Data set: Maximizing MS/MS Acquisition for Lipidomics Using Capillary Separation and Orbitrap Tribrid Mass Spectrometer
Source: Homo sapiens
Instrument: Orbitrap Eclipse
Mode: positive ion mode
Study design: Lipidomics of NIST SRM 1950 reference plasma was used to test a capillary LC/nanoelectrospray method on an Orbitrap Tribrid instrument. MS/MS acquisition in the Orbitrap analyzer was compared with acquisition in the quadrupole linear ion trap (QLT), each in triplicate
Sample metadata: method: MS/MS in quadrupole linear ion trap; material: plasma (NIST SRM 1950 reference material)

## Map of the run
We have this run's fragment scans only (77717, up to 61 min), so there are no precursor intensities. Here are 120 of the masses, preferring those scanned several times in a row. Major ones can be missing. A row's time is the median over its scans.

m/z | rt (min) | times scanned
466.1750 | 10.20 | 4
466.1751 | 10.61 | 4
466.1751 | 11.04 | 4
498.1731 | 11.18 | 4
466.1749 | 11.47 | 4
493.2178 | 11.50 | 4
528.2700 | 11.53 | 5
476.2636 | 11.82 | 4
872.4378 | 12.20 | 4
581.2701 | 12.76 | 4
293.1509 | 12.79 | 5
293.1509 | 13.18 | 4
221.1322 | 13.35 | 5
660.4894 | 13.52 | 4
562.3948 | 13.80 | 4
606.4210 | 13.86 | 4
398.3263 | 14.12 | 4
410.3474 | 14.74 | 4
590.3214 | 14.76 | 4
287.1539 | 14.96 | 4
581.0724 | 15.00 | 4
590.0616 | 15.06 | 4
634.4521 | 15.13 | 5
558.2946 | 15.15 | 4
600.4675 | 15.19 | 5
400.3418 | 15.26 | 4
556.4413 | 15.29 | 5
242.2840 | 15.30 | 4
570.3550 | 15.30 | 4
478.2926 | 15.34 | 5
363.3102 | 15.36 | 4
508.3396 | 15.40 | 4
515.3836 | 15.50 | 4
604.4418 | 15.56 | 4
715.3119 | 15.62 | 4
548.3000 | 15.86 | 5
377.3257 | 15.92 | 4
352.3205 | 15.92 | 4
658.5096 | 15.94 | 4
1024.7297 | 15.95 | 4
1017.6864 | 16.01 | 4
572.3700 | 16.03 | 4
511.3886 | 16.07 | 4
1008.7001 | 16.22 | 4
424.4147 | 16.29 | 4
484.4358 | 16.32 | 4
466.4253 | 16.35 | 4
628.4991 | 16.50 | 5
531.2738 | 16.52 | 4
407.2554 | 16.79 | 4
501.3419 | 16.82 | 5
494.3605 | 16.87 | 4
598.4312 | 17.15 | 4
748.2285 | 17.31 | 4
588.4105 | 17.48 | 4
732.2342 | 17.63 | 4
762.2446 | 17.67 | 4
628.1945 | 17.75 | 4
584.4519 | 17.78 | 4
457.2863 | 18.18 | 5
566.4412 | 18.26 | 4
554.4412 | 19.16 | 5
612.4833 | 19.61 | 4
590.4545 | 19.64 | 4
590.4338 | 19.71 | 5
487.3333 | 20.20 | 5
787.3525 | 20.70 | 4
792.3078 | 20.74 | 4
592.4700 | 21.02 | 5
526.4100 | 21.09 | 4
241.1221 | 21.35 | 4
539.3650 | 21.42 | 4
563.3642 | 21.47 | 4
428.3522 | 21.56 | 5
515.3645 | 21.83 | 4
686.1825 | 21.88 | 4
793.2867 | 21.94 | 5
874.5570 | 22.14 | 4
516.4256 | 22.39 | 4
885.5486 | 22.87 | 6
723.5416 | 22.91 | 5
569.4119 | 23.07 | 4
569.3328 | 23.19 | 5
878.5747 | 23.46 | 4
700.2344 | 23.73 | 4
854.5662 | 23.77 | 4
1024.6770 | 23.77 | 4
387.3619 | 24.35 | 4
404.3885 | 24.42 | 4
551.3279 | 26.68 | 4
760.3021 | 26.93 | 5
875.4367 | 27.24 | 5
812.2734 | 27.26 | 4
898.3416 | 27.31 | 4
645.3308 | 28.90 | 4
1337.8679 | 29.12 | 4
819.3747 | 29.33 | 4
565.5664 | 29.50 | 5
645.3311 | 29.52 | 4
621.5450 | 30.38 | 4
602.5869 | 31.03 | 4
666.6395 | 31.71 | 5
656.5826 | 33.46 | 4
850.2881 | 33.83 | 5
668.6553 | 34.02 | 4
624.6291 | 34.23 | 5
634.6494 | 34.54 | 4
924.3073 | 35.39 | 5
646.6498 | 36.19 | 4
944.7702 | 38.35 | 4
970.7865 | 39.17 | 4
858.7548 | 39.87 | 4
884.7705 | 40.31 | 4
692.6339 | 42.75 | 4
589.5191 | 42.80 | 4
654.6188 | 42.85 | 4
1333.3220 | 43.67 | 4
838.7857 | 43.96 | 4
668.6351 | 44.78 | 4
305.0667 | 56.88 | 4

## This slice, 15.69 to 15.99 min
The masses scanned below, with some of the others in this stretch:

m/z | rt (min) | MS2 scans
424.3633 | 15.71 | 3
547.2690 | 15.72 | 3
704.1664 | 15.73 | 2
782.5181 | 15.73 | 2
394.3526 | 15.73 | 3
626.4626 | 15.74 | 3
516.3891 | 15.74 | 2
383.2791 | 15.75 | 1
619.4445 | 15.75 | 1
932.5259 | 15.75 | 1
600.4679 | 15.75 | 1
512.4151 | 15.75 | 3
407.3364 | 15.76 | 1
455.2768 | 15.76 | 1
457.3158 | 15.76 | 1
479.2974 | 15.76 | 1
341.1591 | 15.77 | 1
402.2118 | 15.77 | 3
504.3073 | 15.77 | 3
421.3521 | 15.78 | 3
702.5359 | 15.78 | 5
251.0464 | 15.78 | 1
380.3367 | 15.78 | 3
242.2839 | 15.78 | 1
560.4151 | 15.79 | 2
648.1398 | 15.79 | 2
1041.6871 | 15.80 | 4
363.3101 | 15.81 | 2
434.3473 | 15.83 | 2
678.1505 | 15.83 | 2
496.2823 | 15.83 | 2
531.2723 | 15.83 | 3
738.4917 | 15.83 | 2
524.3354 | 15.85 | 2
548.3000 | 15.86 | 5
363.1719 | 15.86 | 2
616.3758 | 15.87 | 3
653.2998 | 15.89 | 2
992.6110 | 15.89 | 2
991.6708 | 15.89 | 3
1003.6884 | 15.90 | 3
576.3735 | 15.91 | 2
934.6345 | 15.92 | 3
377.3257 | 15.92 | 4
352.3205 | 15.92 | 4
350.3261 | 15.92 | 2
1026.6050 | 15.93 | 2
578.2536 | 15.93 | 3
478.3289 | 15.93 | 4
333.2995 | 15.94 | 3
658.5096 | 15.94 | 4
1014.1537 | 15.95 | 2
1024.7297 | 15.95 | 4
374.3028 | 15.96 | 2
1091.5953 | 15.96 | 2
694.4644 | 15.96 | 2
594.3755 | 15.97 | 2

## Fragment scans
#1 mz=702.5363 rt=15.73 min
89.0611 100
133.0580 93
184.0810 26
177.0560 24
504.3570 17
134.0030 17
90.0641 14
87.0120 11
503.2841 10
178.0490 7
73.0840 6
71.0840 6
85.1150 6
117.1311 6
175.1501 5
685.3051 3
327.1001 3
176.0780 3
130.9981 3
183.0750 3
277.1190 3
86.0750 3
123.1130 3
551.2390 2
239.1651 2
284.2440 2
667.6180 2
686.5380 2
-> Best ion formula, uncertain: C35H76NO12+.

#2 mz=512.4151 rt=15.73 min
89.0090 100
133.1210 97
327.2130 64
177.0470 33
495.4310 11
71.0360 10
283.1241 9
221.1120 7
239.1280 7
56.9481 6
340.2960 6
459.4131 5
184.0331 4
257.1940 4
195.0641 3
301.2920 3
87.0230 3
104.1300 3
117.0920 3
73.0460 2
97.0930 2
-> Ion formula C26H58NO8+; adduct and structure open. A better scan would help confirm this. Much of the strong signal is not assigned to this ion.

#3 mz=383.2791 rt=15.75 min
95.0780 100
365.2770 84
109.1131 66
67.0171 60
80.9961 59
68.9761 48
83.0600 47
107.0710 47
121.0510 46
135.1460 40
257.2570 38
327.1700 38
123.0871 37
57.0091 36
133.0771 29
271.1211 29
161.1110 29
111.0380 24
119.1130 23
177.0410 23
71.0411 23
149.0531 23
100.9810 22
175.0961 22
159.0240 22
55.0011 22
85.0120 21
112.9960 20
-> No annotation.

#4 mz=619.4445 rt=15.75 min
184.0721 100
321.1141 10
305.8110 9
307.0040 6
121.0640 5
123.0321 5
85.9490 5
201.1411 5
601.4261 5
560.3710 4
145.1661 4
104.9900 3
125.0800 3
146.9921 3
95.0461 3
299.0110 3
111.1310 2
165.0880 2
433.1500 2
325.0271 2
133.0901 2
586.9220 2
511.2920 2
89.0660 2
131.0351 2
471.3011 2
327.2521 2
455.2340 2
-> Best ion formula, uncertain: C32H64N2O7P+.
Assigned peaks:
  m/z 121.0640 C8H9O+
  m/z 184.0721 C5H15NO4P+
  m/z 560.3710 C29H55NO7P+ loss of C3H9N

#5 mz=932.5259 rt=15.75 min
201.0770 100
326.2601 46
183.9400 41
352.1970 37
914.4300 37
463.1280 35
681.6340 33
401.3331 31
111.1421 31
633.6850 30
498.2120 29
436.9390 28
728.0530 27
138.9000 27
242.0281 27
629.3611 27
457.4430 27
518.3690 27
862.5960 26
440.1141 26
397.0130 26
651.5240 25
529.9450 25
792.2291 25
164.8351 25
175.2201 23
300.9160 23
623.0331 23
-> Unknown.

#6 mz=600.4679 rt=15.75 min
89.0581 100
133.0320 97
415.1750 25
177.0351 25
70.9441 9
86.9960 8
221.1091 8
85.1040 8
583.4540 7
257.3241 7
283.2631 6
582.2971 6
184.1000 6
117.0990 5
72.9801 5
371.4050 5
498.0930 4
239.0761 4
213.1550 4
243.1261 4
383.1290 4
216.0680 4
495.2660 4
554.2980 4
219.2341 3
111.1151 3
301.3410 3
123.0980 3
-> Best ion formula, uncertain: C30H66NO10+. A better scan would help confirm this. Much of the strong signal is not assigned to this ion.

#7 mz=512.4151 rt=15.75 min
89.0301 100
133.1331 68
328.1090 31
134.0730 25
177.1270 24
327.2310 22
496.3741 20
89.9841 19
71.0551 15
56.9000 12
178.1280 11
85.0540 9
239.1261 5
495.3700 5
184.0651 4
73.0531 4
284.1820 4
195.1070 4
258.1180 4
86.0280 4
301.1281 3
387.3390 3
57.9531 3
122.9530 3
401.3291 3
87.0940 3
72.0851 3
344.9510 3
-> Ion formula C26H58NO8+; adduct and structure open. A better scan would help confirm this. Much of the strong signal is not assigned to this ion.

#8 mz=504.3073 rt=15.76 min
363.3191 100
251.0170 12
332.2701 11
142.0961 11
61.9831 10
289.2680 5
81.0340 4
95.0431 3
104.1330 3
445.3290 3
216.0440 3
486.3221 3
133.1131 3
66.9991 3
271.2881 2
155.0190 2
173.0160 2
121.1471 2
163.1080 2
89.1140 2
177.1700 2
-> Best ion formula, uncertain: C25H47NO7P+. A better scan would help confirm this.

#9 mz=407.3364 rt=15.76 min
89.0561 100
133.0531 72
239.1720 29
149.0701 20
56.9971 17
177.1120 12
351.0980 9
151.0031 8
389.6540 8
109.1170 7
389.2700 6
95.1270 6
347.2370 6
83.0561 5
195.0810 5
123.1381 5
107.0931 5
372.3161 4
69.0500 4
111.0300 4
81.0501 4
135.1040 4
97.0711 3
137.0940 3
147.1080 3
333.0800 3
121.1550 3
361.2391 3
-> Ion formula C22H47O6+; adduct and structure open. A better scan would help confirm this. Much of the strong signal is not assigned to this ion.

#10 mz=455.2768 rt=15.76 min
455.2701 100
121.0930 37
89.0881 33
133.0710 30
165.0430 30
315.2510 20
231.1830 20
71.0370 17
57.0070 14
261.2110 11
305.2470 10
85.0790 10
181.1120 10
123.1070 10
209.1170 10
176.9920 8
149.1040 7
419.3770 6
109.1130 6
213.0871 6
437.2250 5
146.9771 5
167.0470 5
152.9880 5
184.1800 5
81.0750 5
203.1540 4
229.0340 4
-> Unassigned.

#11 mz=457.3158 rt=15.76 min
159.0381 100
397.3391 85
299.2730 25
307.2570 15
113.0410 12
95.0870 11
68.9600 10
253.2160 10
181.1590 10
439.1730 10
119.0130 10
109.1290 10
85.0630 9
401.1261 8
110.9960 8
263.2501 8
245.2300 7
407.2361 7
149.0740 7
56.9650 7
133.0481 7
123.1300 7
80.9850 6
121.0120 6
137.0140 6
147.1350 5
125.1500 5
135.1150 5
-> Best ion formula, uncertain: C25H45O7+. Another ion of the same compound would help confirm this.

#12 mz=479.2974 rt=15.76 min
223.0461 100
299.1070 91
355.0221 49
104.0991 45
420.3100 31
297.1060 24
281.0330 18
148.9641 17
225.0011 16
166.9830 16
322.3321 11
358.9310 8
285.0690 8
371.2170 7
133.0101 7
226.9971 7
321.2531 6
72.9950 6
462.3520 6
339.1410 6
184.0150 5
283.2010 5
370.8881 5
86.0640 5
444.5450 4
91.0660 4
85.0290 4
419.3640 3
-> Best ion formula, uncertain: C25H44NaO7+. Another ion of the same compound would help confirm this. Much of the strong signal is not assigned to this ion.

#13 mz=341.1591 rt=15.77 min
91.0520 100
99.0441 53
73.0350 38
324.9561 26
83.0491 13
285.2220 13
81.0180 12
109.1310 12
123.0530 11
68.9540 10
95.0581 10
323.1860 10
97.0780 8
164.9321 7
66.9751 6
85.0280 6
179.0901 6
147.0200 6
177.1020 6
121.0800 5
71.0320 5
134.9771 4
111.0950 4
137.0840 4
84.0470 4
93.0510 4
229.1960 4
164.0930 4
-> Unassigned.

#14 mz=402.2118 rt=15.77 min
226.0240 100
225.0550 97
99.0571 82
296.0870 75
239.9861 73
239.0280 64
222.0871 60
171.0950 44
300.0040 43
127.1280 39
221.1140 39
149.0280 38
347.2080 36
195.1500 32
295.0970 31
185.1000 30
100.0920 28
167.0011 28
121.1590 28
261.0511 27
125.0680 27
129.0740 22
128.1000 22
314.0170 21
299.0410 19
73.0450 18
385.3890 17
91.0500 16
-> Reads as siloxane background ion. A better scan would help confirm this.

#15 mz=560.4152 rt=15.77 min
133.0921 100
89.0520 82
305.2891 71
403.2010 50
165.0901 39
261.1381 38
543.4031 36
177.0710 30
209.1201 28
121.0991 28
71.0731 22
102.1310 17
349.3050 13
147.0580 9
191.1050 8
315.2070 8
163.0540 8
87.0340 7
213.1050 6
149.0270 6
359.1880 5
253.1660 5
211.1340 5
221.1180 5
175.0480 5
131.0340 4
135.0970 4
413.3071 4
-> Ion formula C30H58NO8+; adduct and structure open. A better scan would help confirm this. Much of the strong signal is not assigned to this ion.

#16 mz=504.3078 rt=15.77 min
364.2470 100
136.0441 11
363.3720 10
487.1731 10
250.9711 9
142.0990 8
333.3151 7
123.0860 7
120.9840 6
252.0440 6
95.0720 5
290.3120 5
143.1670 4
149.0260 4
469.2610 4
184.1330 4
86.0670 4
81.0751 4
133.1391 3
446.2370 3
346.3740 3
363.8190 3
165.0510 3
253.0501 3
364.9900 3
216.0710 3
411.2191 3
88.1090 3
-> Likely formula C25H46NO7P ([M+H]+, ion C25H47NO7P+). A better scan would help confirm this.
Assigned peaks:
  m/z 333.3151 C23H41O+ loss of C2H6NO6P
  m/z 364.2470 C21H34NO4+

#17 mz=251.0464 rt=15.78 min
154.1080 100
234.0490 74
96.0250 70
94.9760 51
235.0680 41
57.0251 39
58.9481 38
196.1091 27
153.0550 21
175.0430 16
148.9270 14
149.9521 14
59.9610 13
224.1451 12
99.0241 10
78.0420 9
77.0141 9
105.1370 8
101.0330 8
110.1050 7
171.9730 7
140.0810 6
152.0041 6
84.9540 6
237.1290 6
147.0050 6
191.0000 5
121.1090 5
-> Unassigned.

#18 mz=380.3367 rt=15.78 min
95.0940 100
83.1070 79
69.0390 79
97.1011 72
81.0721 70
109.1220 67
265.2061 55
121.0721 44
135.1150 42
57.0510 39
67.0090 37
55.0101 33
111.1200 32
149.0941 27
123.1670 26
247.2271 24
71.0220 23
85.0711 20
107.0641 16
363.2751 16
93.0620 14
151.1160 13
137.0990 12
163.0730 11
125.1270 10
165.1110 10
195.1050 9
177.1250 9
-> Ion formula C20H46NO5+; adduct and structure open. A better scan would help confirm this. Much of the strong signal is not assigned to this ion.

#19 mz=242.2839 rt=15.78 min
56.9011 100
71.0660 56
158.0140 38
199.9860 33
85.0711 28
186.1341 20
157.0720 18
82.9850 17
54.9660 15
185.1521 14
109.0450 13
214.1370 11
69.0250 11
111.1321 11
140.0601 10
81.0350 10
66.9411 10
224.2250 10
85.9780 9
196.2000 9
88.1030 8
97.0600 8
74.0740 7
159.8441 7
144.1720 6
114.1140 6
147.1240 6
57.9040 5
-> Best ion formula, uncertain: C16H36N+.

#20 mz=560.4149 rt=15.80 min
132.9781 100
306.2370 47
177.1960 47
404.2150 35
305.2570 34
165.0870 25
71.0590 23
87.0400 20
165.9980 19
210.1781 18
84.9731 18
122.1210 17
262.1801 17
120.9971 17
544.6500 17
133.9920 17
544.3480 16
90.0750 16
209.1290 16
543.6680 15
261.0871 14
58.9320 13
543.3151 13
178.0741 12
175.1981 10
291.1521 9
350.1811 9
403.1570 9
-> Ion formula C30H58NO8+; adduct and structure open. A better scan would help confirm this. Much of the strong signal is not assigned to this ion.

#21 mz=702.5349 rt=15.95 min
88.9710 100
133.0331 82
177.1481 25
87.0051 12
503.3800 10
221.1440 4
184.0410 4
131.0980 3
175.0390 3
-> Ion formula C35H76NO12+; adduct and structure open. A better scan would help confirm this. Much of the strong signal is not assigned to this ion.

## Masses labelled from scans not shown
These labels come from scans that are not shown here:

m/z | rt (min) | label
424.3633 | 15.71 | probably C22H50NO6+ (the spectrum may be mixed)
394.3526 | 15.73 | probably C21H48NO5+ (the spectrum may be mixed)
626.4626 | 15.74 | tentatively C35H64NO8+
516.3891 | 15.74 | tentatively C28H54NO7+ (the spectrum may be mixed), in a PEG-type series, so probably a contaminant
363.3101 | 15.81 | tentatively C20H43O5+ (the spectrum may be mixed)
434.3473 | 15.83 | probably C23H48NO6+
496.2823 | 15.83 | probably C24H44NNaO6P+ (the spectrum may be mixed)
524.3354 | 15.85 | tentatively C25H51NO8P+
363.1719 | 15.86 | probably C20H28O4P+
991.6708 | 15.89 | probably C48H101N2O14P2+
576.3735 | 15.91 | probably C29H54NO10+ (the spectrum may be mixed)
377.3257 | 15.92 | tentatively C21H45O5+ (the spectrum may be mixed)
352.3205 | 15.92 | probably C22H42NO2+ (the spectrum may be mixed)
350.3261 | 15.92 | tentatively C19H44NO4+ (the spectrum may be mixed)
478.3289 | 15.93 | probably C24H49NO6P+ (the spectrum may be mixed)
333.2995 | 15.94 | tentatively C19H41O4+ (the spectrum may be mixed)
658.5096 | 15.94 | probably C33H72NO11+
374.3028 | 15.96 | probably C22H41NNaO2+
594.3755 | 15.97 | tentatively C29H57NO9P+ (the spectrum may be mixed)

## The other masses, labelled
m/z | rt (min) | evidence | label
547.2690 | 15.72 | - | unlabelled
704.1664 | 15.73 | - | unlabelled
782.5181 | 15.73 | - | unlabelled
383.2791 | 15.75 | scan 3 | unlabelled
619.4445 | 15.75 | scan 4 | tentatively C32H64N2O7P+
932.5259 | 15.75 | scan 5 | unlabelled
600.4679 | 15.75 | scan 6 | tentatively C30H66NO10+ (the spectrum may be mixed)
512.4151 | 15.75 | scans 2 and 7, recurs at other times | probably C26H58NO8+ (the spectrum may be mixed) (perhaps background, or a peak's tail)
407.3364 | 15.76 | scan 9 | probably C22H47O6+ (the spectrum may be mixed)
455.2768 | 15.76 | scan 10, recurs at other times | unlabelled (perhaps background, or a peak's tail)
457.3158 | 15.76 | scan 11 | tentatively C25H45O7+
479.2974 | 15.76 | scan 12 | tentatively C25H44NaO7+ (the spectrum may be mixed)
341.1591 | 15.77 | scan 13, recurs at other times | unlabelled (perhaps background, or a peak's tail)
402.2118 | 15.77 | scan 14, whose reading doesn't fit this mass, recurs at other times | unlabelled (perhaps background, or a peak's tail)
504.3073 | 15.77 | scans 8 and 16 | probably C25H46NO7P [M+H]+
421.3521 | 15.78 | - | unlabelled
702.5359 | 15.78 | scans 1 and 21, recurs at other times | tentatively C35H76NO12+ (perhaps background, or a peak's tail)
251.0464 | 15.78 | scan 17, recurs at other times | unlabelled (perhaps background, or a peak's tail)
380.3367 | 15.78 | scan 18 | probably C20H46NO5+ (the spectrum may be mixed)
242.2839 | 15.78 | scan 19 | tentatively C16H36N+
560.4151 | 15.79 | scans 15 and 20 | probably C30H58NO8+ (the spectrum may be mixed)
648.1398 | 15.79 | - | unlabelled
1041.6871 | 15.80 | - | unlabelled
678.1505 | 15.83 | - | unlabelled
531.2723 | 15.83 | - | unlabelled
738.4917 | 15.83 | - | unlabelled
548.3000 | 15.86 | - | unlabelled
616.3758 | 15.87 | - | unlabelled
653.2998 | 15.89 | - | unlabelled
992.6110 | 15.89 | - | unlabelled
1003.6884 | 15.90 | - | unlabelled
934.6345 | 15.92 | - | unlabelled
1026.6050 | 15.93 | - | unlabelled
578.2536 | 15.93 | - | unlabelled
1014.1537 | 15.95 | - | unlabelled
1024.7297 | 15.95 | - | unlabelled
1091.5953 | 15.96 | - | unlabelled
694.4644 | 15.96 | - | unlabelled